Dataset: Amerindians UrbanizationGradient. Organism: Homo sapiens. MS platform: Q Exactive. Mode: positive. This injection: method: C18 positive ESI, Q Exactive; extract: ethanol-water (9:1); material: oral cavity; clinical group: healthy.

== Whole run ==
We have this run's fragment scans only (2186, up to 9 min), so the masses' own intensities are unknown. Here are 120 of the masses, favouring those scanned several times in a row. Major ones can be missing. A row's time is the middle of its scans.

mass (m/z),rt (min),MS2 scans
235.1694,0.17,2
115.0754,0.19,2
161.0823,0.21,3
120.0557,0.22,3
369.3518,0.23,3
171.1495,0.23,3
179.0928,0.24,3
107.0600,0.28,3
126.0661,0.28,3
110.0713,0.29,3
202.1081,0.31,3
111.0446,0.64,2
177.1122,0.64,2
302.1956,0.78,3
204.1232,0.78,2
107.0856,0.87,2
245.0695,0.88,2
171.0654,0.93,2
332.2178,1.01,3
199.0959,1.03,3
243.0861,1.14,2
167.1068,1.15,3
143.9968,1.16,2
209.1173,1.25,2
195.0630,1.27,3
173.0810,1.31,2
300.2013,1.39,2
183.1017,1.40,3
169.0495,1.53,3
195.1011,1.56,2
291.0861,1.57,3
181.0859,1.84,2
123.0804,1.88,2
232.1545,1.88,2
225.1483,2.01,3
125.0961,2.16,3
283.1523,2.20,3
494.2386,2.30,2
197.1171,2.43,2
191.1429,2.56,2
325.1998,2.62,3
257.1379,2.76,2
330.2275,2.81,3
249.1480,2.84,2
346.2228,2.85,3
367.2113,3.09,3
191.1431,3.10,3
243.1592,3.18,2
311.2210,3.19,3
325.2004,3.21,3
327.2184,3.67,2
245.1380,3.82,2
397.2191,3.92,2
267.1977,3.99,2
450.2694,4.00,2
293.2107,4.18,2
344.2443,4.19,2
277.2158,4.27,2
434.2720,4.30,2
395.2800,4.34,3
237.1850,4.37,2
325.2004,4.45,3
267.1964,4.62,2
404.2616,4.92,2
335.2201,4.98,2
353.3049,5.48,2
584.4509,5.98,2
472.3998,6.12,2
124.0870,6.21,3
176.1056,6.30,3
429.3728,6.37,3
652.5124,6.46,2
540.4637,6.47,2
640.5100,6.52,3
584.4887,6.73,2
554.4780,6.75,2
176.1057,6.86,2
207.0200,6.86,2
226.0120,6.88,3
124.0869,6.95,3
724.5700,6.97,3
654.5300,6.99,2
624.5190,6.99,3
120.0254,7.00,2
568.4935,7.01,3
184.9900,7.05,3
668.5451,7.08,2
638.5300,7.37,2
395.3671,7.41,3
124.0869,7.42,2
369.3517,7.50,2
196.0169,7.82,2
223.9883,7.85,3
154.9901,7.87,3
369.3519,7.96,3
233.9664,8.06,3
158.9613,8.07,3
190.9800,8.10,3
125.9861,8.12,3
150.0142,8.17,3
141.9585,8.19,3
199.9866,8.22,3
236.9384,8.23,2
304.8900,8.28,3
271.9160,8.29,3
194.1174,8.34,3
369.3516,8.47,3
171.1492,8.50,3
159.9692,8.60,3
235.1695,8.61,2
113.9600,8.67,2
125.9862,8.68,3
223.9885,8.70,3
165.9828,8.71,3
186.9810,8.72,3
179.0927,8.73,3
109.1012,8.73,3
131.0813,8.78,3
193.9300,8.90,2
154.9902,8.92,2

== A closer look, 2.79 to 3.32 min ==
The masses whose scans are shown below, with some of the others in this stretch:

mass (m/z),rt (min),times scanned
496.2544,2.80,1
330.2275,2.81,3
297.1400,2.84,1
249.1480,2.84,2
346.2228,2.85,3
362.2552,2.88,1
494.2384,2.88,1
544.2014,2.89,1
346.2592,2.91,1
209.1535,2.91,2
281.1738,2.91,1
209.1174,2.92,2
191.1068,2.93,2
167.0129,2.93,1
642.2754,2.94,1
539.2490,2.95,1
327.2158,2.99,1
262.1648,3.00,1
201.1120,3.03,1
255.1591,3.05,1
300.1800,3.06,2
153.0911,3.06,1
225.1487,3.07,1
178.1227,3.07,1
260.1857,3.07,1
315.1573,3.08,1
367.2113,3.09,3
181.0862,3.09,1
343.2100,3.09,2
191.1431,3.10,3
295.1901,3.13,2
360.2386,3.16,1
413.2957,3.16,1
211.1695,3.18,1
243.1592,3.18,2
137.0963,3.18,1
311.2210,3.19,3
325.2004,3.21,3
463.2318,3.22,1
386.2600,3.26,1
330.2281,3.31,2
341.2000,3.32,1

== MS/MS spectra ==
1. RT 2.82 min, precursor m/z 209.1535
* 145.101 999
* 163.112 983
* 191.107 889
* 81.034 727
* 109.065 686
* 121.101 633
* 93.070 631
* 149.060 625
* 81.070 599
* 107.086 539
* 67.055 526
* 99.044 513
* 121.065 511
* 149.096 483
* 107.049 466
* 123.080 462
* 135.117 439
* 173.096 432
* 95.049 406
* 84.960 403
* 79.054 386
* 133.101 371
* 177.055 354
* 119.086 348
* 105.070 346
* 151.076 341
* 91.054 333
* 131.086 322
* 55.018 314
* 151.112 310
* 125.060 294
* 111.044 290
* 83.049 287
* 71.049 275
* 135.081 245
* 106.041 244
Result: Ion formula C13H21O2+; adduct and structure open.
Assigned peaks: 163.112: C11H15O+ loss of C2H6O | 151.112: C10H15O+ loss of C3H6O | 151.076: C9H11O2+ loss of C4H10 | 149.096: C10H13O+ loss of C3H8O | 145.101: C11H13+ | 135.117: C10H15+ loss of C3H6O2 | 135.081: C9H11O+ loss of C4H10O | 131.086: C10H11+ | 125.060: C7H9O2+ loss of C6H12 | 121.065: C8H9O+ loss of C5H12O | 119.086: C9H11+ loss of C4H10O2 | 111.044: C6H7O2+ loss of C7H14 | 109.065: C7H9O+ | 107.086: C8H11+ | 107.049: C7H7O+ | 106.041: C7H6O+• | 105.070: C8H9+ | 99.044: C5H7O2+ | 95.049: C6H7O+ | 93.070: C7H9+ | 91.054: C7H7+ | 83.049: C5H7O+ | 81.070: C6H9+ | 81.034: C5H5O+ | 79.054: C6H7+ | 71.049: C4H7O+ | 67.055: C5H7+ | 55.018: C3H3O+

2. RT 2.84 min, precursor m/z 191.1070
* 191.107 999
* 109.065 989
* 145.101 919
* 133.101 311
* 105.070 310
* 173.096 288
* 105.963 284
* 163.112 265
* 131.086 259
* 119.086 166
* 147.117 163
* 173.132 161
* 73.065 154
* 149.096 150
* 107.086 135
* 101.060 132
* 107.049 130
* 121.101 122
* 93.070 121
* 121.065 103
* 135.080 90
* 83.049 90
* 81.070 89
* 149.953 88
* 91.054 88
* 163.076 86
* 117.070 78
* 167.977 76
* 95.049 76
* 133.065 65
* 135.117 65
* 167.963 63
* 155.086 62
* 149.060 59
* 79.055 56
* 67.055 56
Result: Ion formula C12H15O2+; adduct and structure open.
Assigned peaks: 191.107: C12H15O2+ precursor | 173.096: C12H13O+ loss of H2O | 163.112: C11H15O+ loss of CO | 163.076: C10H11O2+ loss of C2H4 | 155.086: C12H11+ loss of 2 H2O | 149.096: C10H13O+ loss of C2H2O | 149.060: C9H9O2+ loss of C3H6 | 147.117: C11H15+ loss of CO2 | 145.101: C11H13+ loss of CH2O2 | 135.117: C10H15+ loss of C2O2 | 135.080: C9H11O+ loss of C3H4O | 133.065: C9H9O+ loss of C3H6O | 131.086: C10H11+ loss of C2H4O2 | 121.065: C8H9O+ loss of C4H6O | 119.086: C9H11+ loss of C3H4O2 | 117.070: C9H9+ loss of C3H6O2 | 109.065: C7H9O+ loss of C5H6O | 107.086: C8H11+ loss of C4H4O2 | 107.049: C7H7O+ loss of C5H8O | 105.070: C8H9+ loss of C4H6O2 | 101.060: C5H9O2+ loss of C7H6 | 95.049: C6H7O+ loss of C6H8O | 93.070: C7H9+ loss of C5H6O2 | 91.054: C7H7+ | 83.049: C5H7O+ | 81.070: C6H9+ | 79.055: C6H7+ | 73.065: C4H9O+ | 67.055: C5H7+

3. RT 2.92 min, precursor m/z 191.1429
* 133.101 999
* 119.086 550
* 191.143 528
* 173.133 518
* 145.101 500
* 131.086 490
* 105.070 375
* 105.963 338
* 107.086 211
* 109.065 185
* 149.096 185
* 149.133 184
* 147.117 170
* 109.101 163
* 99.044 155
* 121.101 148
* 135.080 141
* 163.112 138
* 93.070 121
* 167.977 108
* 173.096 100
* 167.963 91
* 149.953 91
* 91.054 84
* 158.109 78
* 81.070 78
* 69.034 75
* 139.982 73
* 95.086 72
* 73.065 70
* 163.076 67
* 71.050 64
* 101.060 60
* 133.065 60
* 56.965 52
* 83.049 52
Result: Ion formula C13H19O+; adduct and structure open.
Assigned peaks: 191.143: C13H19O+ precursor | 173.133: C13H17+ loss of H2O | 163.112: C11H15O+ loss of C2H4 | 149.133: C11H17+ loss of C2H2O | 149.096: C10H13O+ loss of C3H6 | 147.117: C11H15+ loss of C2H4O | 145.101: C11H13+ loss of C2H6O | 135.080: C9H11O+ loss of C4H8 | 133.065: C9H9O+ loss of C4H10 | 131.086: C10H11+ loss of C3H8O | 119.086: C9H11+ loss of C4H8O | 109.101: C8H13+ loss of C5H6O | 109.065: C7H9O+ loss of C6H10 | 107.086: C8H11+ loss of C5H8O | 105.070: C8H9+ loss of C5H10O | 95.086: C7H11+ loss of C6H8O | 93.070: C7H9+ loss of C6H10O | 91.054: C7H7+ | 83.049: C5H7O+ | 81.070: C6H9+ | 73.065: C4H9O+ | 71.050: C4H7O+ | 69.034: C4H5O+

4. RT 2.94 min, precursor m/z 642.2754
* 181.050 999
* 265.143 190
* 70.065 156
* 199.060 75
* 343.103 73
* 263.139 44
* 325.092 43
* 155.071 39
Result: Tentatively COc1cc(C(=O)OCC2OC(OC3CC4(C)COC(C)(C3)C4(O)C=CC(C)=CC(=O)O)C(O)C(O)C2O)cc(OC)c1O or a related isomer (C30H40O14, [M+NH4]+).
Assigned peaks: 343.103: C15H19O9+ | 325.092: C15H17O8+ | 265.143: C15H21O4+ | 199.060: C9H11O5+ | 181.050: C9H9O4+

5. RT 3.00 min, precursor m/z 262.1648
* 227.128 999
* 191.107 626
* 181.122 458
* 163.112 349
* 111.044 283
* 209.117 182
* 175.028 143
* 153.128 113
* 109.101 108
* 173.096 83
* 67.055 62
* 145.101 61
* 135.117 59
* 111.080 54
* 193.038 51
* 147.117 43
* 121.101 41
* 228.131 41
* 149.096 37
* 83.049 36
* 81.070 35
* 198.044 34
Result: Likely formula C12H20O5 ([M+NH4]+, ion C12H24NO5+).
Assigned peaks: 227.128: C12H19O4+ loss of H2O + NH3 | 209.117: C12H17O3+ loss of 2 H2O + NH3 | 191.107: C12H15O2+ | 181.122: C11H17O2+ | 173.096: C12H13O+ | 163.112: C11H15O+ | 153.128: C10H17O+ | 147.117: C11H15+ | 145.101: C11H13+ | 135.117: C10H15+ | 111.080: C7H11O+ | 111.044: C6H7O2+ | 109.101: C8H13+ | 67.055: C5H7+

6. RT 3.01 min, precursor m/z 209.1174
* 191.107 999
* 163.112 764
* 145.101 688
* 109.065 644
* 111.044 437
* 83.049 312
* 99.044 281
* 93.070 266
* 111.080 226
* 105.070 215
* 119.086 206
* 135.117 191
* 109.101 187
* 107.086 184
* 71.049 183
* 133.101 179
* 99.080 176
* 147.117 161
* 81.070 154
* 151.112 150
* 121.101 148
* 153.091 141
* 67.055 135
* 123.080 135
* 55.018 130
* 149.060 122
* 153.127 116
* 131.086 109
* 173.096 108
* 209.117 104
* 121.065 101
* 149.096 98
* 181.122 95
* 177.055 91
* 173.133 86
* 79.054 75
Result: Comes out with scan 5, and together they fit one molecule, C12H20O5, as [M+NH4]+ there and [M+H-2H2O]+ here. That would make the ion C12H17O3+.
Assigned peaks: 209.117: C12H17O3+ precursor | 191.107: C12H15O2+ loss of H2O | 181.122: C11H17O2+ loss of CO | 173.096: C12H13O+ loss of 2 H2O | 163.112: C11H15O+ loss of CH2O2 | 153.127: C10H17O+ loss of C2O2 | 153.091: C9H13O2+ loss of C3H4O | 151.112: C10H15O+ loss of C2H2O2 | 149.096: C10H13O+ loss of C2H4O2 | 149.060: C9H9O2+ loss of C3H8O | 147.117: C11H15+ loss of CH2O3 | 145.101: C11H13+ loss of CH2O2 + H2O | 135.117: C10H15+ loss of C2H2O3 | 131.086: C10H11+ loss of C2H6O3 | 121.065: C8H9O+ loss of C4H8O2 | 119.086: C9H11+ loss of C3H6O3 | 111.080: C7H11O+ loss of C5H6O2 | 111.044: C6H7O2+ loss of C6H10O | 109.101: C8H13+ | 109.065: C7H9O+ | 107.086: C8H11+ | 105.070: C8H9+ | 99.080: C6H11O+ | 99.044: C5H7O2+ | 93.070: C7H9+ | 83.049: C5H7O+ | 81.070: C6H9+ | 79.054: C6H7+ | 71.049: C4H7O+ | 67.055: C5H7+ | 55.018: C3H3O+

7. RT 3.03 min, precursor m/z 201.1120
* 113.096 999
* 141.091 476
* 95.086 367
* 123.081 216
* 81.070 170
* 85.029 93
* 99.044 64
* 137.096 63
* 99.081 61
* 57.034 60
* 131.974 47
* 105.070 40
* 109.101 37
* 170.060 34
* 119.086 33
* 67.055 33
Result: Ion formula C10H17O4+; adduct and structure open.
Assigned peaks: 141.091: C8H13O2+ loss of C2H4O2 | 137.096: C9H13O+ loss of CH2O2 + H2O | 113.096: C7H13O+ loss of C3H4O3 | 99.081: C6H11O+ | 99.044: C5H7O2+ | 95.086: C7H11+ | 85.029: C4H5O2+ | 81.070: C6H9+ | 57.034: C3H5O+

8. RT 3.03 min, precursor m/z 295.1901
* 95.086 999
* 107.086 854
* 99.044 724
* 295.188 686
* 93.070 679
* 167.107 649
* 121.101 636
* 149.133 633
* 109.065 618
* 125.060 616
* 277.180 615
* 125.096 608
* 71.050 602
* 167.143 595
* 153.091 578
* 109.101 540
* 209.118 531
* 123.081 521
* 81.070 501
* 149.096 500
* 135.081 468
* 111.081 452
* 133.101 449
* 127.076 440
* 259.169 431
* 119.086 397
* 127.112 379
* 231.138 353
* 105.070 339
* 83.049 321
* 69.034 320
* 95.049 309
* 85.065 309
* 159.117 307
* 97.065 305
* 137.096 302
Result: Ion formula C17H27O4+; adduct and structure open.
Assigned peaks: 295.188: C17H27O4+ precursor | 277.180: C17H25O3+ loss of H2O | 259.169: C17H23O2+ loss of 2 H2O | 231.138: C15H19O2+ | 209.118: C12H17O3+ loss of C5H10O | 167.143: C11H19O+ | 167.107: C10H15O2+ | 159.117: C12H15+ | 153.091: C9H13O2+ | 149.133: C11H17+ | 149.096: C10H13O+ | 137.096: C9H13O+ | 135.081: C9H11O+ | 127.112: C8H15O+ | 127.076: C7H11O2+ | 125.060: C7H9O2+ | 119.086: C9H11+ | 111.081: C7H11O+ | 109.101: C8H13+ | 109.065: C7H9O+ | 107.086: C8H11+ | 105.070: C8H9+ | 99.044: C5H7O2+ | 97.065: C6H9O+ | 95.086: C7H11+ | 95.049: C6H7O+ | 93.070: C7H9+ | 85.065: C5H9O+ | 83.049: C5H7O+ | 81.070: C6H9+ | 71.050: C4H7O+ | 69.034: C4H5O+

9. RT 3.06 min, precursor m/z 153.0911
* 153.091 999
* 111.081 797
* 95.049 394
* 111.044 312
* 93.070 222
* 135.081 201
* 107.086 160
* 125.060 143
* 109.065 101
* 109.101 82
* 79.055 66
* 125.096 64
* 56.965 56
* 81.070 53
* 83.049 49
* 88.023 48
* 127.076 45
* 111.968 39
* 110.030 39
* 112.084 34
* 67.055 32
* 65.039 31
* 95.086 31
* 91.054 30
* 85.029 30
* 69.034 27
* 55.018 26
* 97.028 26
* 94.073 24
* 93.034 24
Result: Ion formula C9H13O2+; adduct and structure open.
Assigned peaks: 153.091: C9H13O2+ precursor | 135.081: C9H11O+ loss of H2O | 127.076: C7H11O2+ loss of C2H2 | 125.060: C7H9O2+ loss of C2H4 | 111.081: C7H11O+ loss of C2H2O | 111.044: C6H7O2+ loss of C3H6 | 109.101: C8H13+ loss of CO2 | 109.065: C7H9O+ loss of C2H4O | 107.086: C8H11+ loss of CH2O2 | 95.049: C6H7O+ loss of C3H6O | 93.070: C7H9+ loss of C2H4O2 | 83.049: C5H7O+ loss of C4H6O | 81.070: C6H9+ loss of C3H4O2 | 79.055: C6H7+ loss of C3H6O2

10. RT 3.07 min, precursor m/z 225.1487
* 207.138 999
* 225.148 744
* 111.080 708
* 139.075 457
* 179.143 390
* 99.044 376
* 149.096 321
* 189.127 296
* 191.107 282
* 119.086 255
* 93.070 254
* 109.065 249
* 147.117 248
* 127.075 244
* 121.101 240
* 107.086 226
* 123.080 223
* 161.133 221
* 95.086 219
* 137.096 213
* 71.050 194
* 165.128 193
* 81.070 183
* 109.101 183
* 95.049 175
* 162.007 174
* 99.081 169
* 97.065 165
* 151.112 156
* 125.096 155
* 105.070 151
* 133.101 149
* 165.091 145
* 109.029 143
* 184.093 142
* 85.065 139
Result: Ion formula C13H21O3+; adduct and structure open.
Assigned peaks: 225.148: C13H21O3+ precursor | 207.138: C13H19O2+ loss of H2O | 191.107: C12H15O2+ | 189.127: C13H17O+ loss of 2 H2O | 179.143: C12H19O+ loss of CH2O2 | 165.128: C11H17O+ loss of C2H4O2 | 165.091: C10H13O2+ loss of C3H8O | 161.133: C12H17+ loss of CH2O2 + H2O | 151.112: C10H15O+ loss of C3H6O2 | 149.096: C10H13O+ loss of C3H8O2 | 147.117: C11H15+ loss of C2H6O3 | 139.075: C8H11O2+ loss of C5H10O | 137.096: C9H13O+ loss of C4H8O2 | 127.075: C7H11O2+ loss of C6H10O | 119.086: C9H11+ | 111.080: C7H11O+ | 109.101: C8H13+ | 109.065: C7H9O+ | 109.029: C6H5O2+ | 107.086: C8H11+ | 105.070: C8H9+ | 99.081: C6H11O+ | 99.044: C5H7O2+ | 97.065: C6H9O+ | 95.086: C7H11+ | 95.049: C6H7O+ | 93.070: C7H9+ | 85.065: C5H9O+ | 81.070: C6H9+ | 71.050: C4H7O+

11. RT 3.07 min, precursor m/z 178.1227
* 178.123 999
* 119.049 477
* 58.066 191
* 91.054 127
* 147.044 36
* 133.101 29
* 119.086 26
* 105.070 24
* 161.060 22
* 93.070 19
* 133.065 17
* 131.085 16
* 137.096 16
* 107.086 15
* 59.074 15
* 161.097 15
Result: Ion formula C11H16NO+; adduct and structure open.
Assigned peaks: 178.123: C11H16NO+ precursor | 119.086: C9H11+ loss of C2H5NO | 119.049: C8H7O+ loss of C3H9N | 105.070: C8H9+ loss of C3H7NO | 93.070: C7H9+ loss of C4H7NO | 91.054: C7H7+ loss of C4H9NO | 58.066: C3H8N+
Structure candidates for C11H16NO [M]+, most likely first: 0.16 (2-formylphenyl)methyl-trimethylazanium, C[N+](C)(C)Cc1ccccc1C=O | 0.09 trimethyl(phenacyl)azanium, C[N+](C)(C)CC(=O)c1ccccc1 | 0.06 (3-formylphenyl)methyl-trimethylazanium, C[N+](C)(C)Cc1cccc(C=O)c1 | 0.69 something else

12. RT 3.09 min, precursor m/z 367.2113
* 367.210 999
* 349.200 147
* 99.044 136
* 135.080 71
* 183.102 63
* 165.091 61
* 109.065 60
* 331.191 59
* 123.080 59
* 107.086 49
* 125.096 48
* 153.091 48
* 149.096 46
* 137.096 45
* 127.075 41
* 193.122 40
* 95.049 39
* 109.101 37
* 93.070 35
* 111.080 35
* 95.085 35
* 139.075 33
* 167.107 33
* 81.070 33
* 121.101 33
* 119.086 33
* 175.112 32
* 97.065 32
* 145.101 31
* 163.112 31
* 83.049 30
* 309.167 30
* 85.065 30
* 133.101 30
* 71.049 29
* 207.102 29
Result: Ion formula C20H31O6+; adduct and structure open.
Assigned peaks: 367.210: C20H31O6+ precursor | 349.200: C20H29O5+ loss of H2O | 331.191: C20H27O4+ loss of 2 H2O | 207.102: C12H15O3+ | 193.122: C12H17O2+ | 183.102: C10H15O3+ | 175.112: C12H15O+ | 167.107: C10H15O2+ | 165.091: C10H13O2+ | 163.112: C11H15O+ | 153.091: C9H13O2+ | 149.096: C10H13O+ | 145.101: C11H13+ | 139.075: C8H11O2+ | 137.096: C9H13O+ | 135.080: C9H11O+ | 127.075: C7H11O2+ | 119.086: C9H11+ | 111.080: C7H11O+ | 109.101: C8H13+ | 109.065: C7H9O+ | 107.086: C8H11+ | 99.044: C5H7O2+ | 97.065: C6H9O+ | 95.085: C7H11+ | 95.049: C6H7O+ | 93.070: C7H9+ | 85.065: C5H9O+ | 83.049: C5H7O+ | 81.070: C6H9+ | 71.049: C4H7O+

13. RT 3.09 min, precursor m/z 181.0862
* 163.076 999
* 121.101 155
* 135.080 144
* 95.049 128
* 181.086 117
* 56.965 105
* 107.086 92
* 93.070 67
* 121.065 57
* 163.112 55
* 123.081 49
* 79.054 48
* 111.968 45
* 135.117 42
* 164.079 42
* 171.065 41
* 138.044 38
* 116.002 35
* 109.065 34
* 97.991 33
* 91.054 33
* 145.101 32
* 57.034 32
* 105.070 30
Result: Ion formula C10H13O3+; adduct and structure open.
Assigned peaks: 181.086: C10H13O3+ precursor | 163.076: C10H11O2+ loss of H2O | 135.080: C9H11O+ loss of CH2O2 | 121.065: C8H9O+ loss of C2H4O2 | 107.086: C8H11+ loss of C2H2O3 | 95.049: C6H7O+ loss of C4H6O2 | 93.070: C7H9+ loss of C3H4O3 | 79.054: C6H7+

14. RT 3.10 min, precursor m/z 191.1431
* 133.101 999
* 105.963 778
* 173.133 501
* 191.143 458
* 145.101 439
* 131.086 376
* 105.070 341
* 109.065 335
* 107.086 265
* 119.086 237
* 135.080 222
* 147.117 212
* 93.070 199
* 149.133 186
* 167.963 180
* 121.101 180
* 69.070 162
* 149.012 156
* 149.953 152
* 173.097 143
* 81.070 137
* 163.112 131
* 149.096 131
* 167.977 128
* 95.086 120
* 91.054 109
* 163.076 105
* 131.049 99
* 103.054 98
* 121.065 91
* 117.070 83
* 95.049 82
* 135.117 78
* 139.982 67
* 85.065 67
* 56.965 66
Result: Ion formula C13H19O+; adduct and structure open.
Assigned peaks: 191.143: C13H19O+ precursor | 173.133: C13H17+ loss of H2O | 163.112: C11H15O+ loss of C2H4 | 149.133: C11H17+ loss of C2H2O | 149.096: C10H13O+ loss of C3H6 | 147.117: C11H15+ loss of C2H4O | 145.101: C11H13+ loss of C2H6O | 135.117: C10H15+ loss of C3H4O | 135.080: C9H11O+ loss of C4H8 | 131.086: C10H11+ loss of C3H8O | 121.065: C8H9O+ loss of C5H10 | 119.086: C9H11+ loss of C4H8O | 117.070: C9H9+ loss of C4H10O | 109.065: C7H9O+ loss of C6H10 | 107.086: C8H11+ loss of C5H8O | 105.070: C8H9+ loss of C5H10O | 103.054: C8H7+ loss of C5H12O | 95.086: C7H11+ loss of C6H8O | 95.049: C6H7O+ loss of C7H12 | 93.070: C7H9+ loss of C6H10O | 91.054: C7H7+ | 85.065: C5H9O+ | 81.070: C6H9+ | 69.070: C5H9+

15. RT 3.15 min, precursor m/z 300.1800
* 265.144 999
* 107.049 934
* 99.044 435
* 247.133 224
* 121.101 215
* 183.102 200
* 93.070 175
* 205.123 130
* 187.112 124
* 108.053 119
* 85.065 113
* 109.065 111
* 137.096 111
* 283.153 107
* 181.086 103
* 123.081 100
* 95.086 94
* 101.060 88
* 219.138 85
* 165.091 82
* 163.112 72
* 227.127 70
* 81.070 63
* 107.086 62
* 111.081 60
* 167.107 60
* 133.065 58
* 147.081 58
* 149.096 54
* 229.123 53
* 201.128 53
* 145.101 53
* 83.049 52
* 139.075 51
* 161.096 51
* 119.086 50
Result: Ion formula C15H26NO5+; adduct and structure open.
Assigned peaks: 283.153: C15H23O5+ loss of NH3 | 265.144: C15H21O4+ loss of H2O + NH3 | 247.133: C15H19O3+ loss of 2 H2O + NH3 | 229.123: C15H17O2+ | 227.127: C12H19O4+ loss of C3H7NO | 219.138: C14H19O2+ | 205.123: C13H17O2+ | 201.128: C14H17O+ | 187.112: C13H15O+ | 183.102: C10H15O3+ | 181.086: C10H13O3+ | 167.107: C10H15O2+ | 165.091: C10H13O2+ | 163.112: C11H15O+ | 161.096: C11H13O+ | 149.096: C10H13O+ | 147.081: C10H11O+ | 145.101: C11H13+ | 139.075: C8H11O2+ | 137.096: C9H13O+ | 133.065: C9H9O+ | 119.086: C9H11+ | 111.081: C7H11O+ | 109.065: C7H9O+ | 107.086: C8H11+ | 107.049: C7H7O+ | 101.060: C5H9O2+ | 99.044: C5H7O2+ | 95.086: C7H11+ | 93.070: C7H9+ | 85.065: C5H9O+ | 83.049: C5H7O+ | 81.070: C6H9+

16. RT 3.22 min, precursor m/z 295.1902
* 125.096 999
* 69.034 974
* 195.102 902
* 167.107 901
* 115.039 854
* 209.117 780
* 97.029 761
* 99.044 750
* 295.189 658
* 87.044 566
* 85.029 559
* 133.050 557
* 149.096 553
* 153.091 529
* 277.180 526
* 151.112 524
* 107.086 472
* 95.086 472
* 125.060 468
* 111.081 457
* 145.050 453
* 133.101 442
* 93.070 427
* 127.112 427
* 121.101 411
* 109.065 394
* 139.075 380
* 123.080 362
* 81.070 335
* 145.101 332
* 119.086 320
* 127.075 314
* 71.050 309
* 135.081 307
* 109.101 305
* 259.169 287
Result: The ion is best explained as C17H27O4+.
Assigned peaks: 295.189: C17H27O4+ precursor | 277.180: C17H25O3+ loss of H2O | 259.169: C17H23O2+ loss of 2 H2O | 209.117: C12H17O3+ loss of C5H10O | 195.102: C11H15O3+ | 167.107: C10H15O2+ | 153.091: C9H13O2+ | 151.112: C10H15O+ | 149.096: C10H13O+ | 145.101: C11H13+ | 145.050: C6H9O4+ | 139.075: C8H11O2+ | 135.081: C9H11O+ | 133.050: C5H9O4+ | 127.112: C8H15O+ | 127.075: C7H11O2+ | 125.060: C7H9O2+ | 119.086: C9H11+ | 115.039: C5H7O3+ | 111.081: C7H11O+ | 109.101: C8H13+ | 109.065: C7H9O+ | 107.086: C8H11+ | 99.044: C5H7O2+ | 97.029: C5H5O2+ | 95.086: C7H11+ | 93.070: C7H9+ | 87.044: C4H7O2+ | 85.029: C4H5O2+ | 81.070: C6H9+ | 71.050: C4H7O+ | 69.034: C4H5O+

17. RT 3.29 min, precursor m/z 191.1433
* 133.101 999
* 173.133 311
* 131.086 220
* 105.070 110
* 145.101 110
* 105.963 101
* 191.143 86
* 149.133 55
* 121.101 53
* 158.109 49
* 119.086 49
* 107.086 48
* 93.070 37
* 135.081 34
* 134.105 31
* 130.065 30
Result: Ion formula C13H19O+; adduct and structure open.
Assigned peaks: 191.143: C13H19O+ precursor | 173.133: C13H17+ loss of H2O | 149.133: C11H17+ loss of C2H2O | 145.101: C11H13+ loss of C2H6O | 131.086: C10H11+ loss of C3H8O | 119.086: C9H11+ loss of C4H8O | 107.086: C8H11+ loss of C5H8O | 105.070: C8H9+ loss of C5H10O

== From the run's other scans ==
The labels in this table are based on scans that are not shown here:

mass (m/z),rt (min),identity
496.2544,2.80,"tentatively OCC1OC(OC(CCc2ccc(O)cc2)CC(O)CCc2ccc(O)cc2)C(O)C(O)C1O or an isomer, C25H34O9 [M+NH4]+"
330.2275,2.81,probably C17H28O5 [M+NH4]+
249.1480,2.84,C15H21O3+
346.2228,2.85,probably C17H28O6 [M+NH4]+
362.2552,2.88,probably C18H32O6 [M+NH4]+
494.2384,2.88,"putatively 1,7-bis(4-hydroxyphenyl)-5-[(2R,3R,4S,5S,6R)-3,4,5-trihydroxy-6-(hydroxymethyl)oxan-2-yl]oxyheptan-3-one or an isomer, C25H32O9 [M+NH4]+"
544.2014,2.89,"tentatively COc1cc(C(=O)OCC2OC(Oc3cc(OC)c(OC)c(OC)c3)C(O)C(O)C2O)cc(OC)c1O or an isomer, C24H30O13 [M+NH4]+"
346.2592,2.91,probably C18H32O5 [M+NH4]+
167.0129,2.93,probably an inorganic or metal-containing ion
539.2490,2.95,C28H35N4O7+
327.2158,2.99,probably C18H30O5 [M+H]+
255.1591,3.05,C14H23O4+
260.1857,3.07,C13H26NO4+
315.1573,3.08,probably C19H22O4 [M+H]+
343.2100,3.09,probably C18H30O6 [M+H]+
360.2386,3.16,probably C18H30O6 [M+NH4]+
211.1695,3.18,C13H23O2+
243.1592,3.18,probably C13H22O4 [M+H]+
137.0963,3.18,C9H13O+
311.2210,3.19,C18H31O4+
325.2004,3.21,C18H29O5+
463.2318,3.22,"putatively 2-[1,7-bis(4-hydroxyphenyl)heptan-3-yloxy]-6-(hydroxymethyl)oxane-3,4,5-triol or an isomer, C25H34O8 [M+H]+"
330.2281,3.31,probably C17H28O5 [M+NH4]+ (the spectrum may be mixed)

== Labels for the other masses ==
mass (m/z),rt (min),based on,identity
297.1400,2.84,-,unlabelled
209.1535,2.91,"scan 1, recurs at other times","C13H21O2+ (perhaps background, or a peak's tail)"
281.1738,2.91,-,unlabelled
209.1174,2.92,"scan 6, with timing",probably [M+H-2H2O]+ of the molecule that gives 262.1648 (C12H20O5)
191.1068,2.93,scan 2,C12H15O2+
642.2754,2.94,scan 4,"tentatively COc1cc(C(=O)OCC2OC(OC3CC4(C)COC(C)(C3)C4(O)C=CC(C)=CC(=O)O)C(O)C(O)C2O)cc(OC)c1O or an isomer, C30H40O14 [M+NH4]+"
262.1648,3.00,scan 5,probably C12H20O5 [M+NH4]+
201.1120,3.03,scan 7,C10H17O4+
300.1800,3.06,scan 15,C15H26NO5+
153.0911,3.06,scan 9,C9H13O2+
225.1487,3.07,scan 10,C13H21O3+
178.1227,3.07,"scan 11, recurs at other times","C11H16NO+ (perhaps background, or a peak's tail)"
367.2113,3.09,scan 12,C20H31O6+
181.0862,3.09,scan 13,C10H13O3+
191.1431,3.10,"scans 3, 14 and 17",C13H19O+
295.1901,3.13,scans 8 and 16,C17H27O4+
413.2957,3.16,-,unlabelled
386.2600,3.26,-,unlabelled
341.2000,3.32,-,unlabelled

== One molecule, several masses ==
- At 3.00 min, 2 masses probably come from one molecule, C12H20O5: 262.1648 [M+NH4]+ and 209.1174 [M+H-2H2O]+.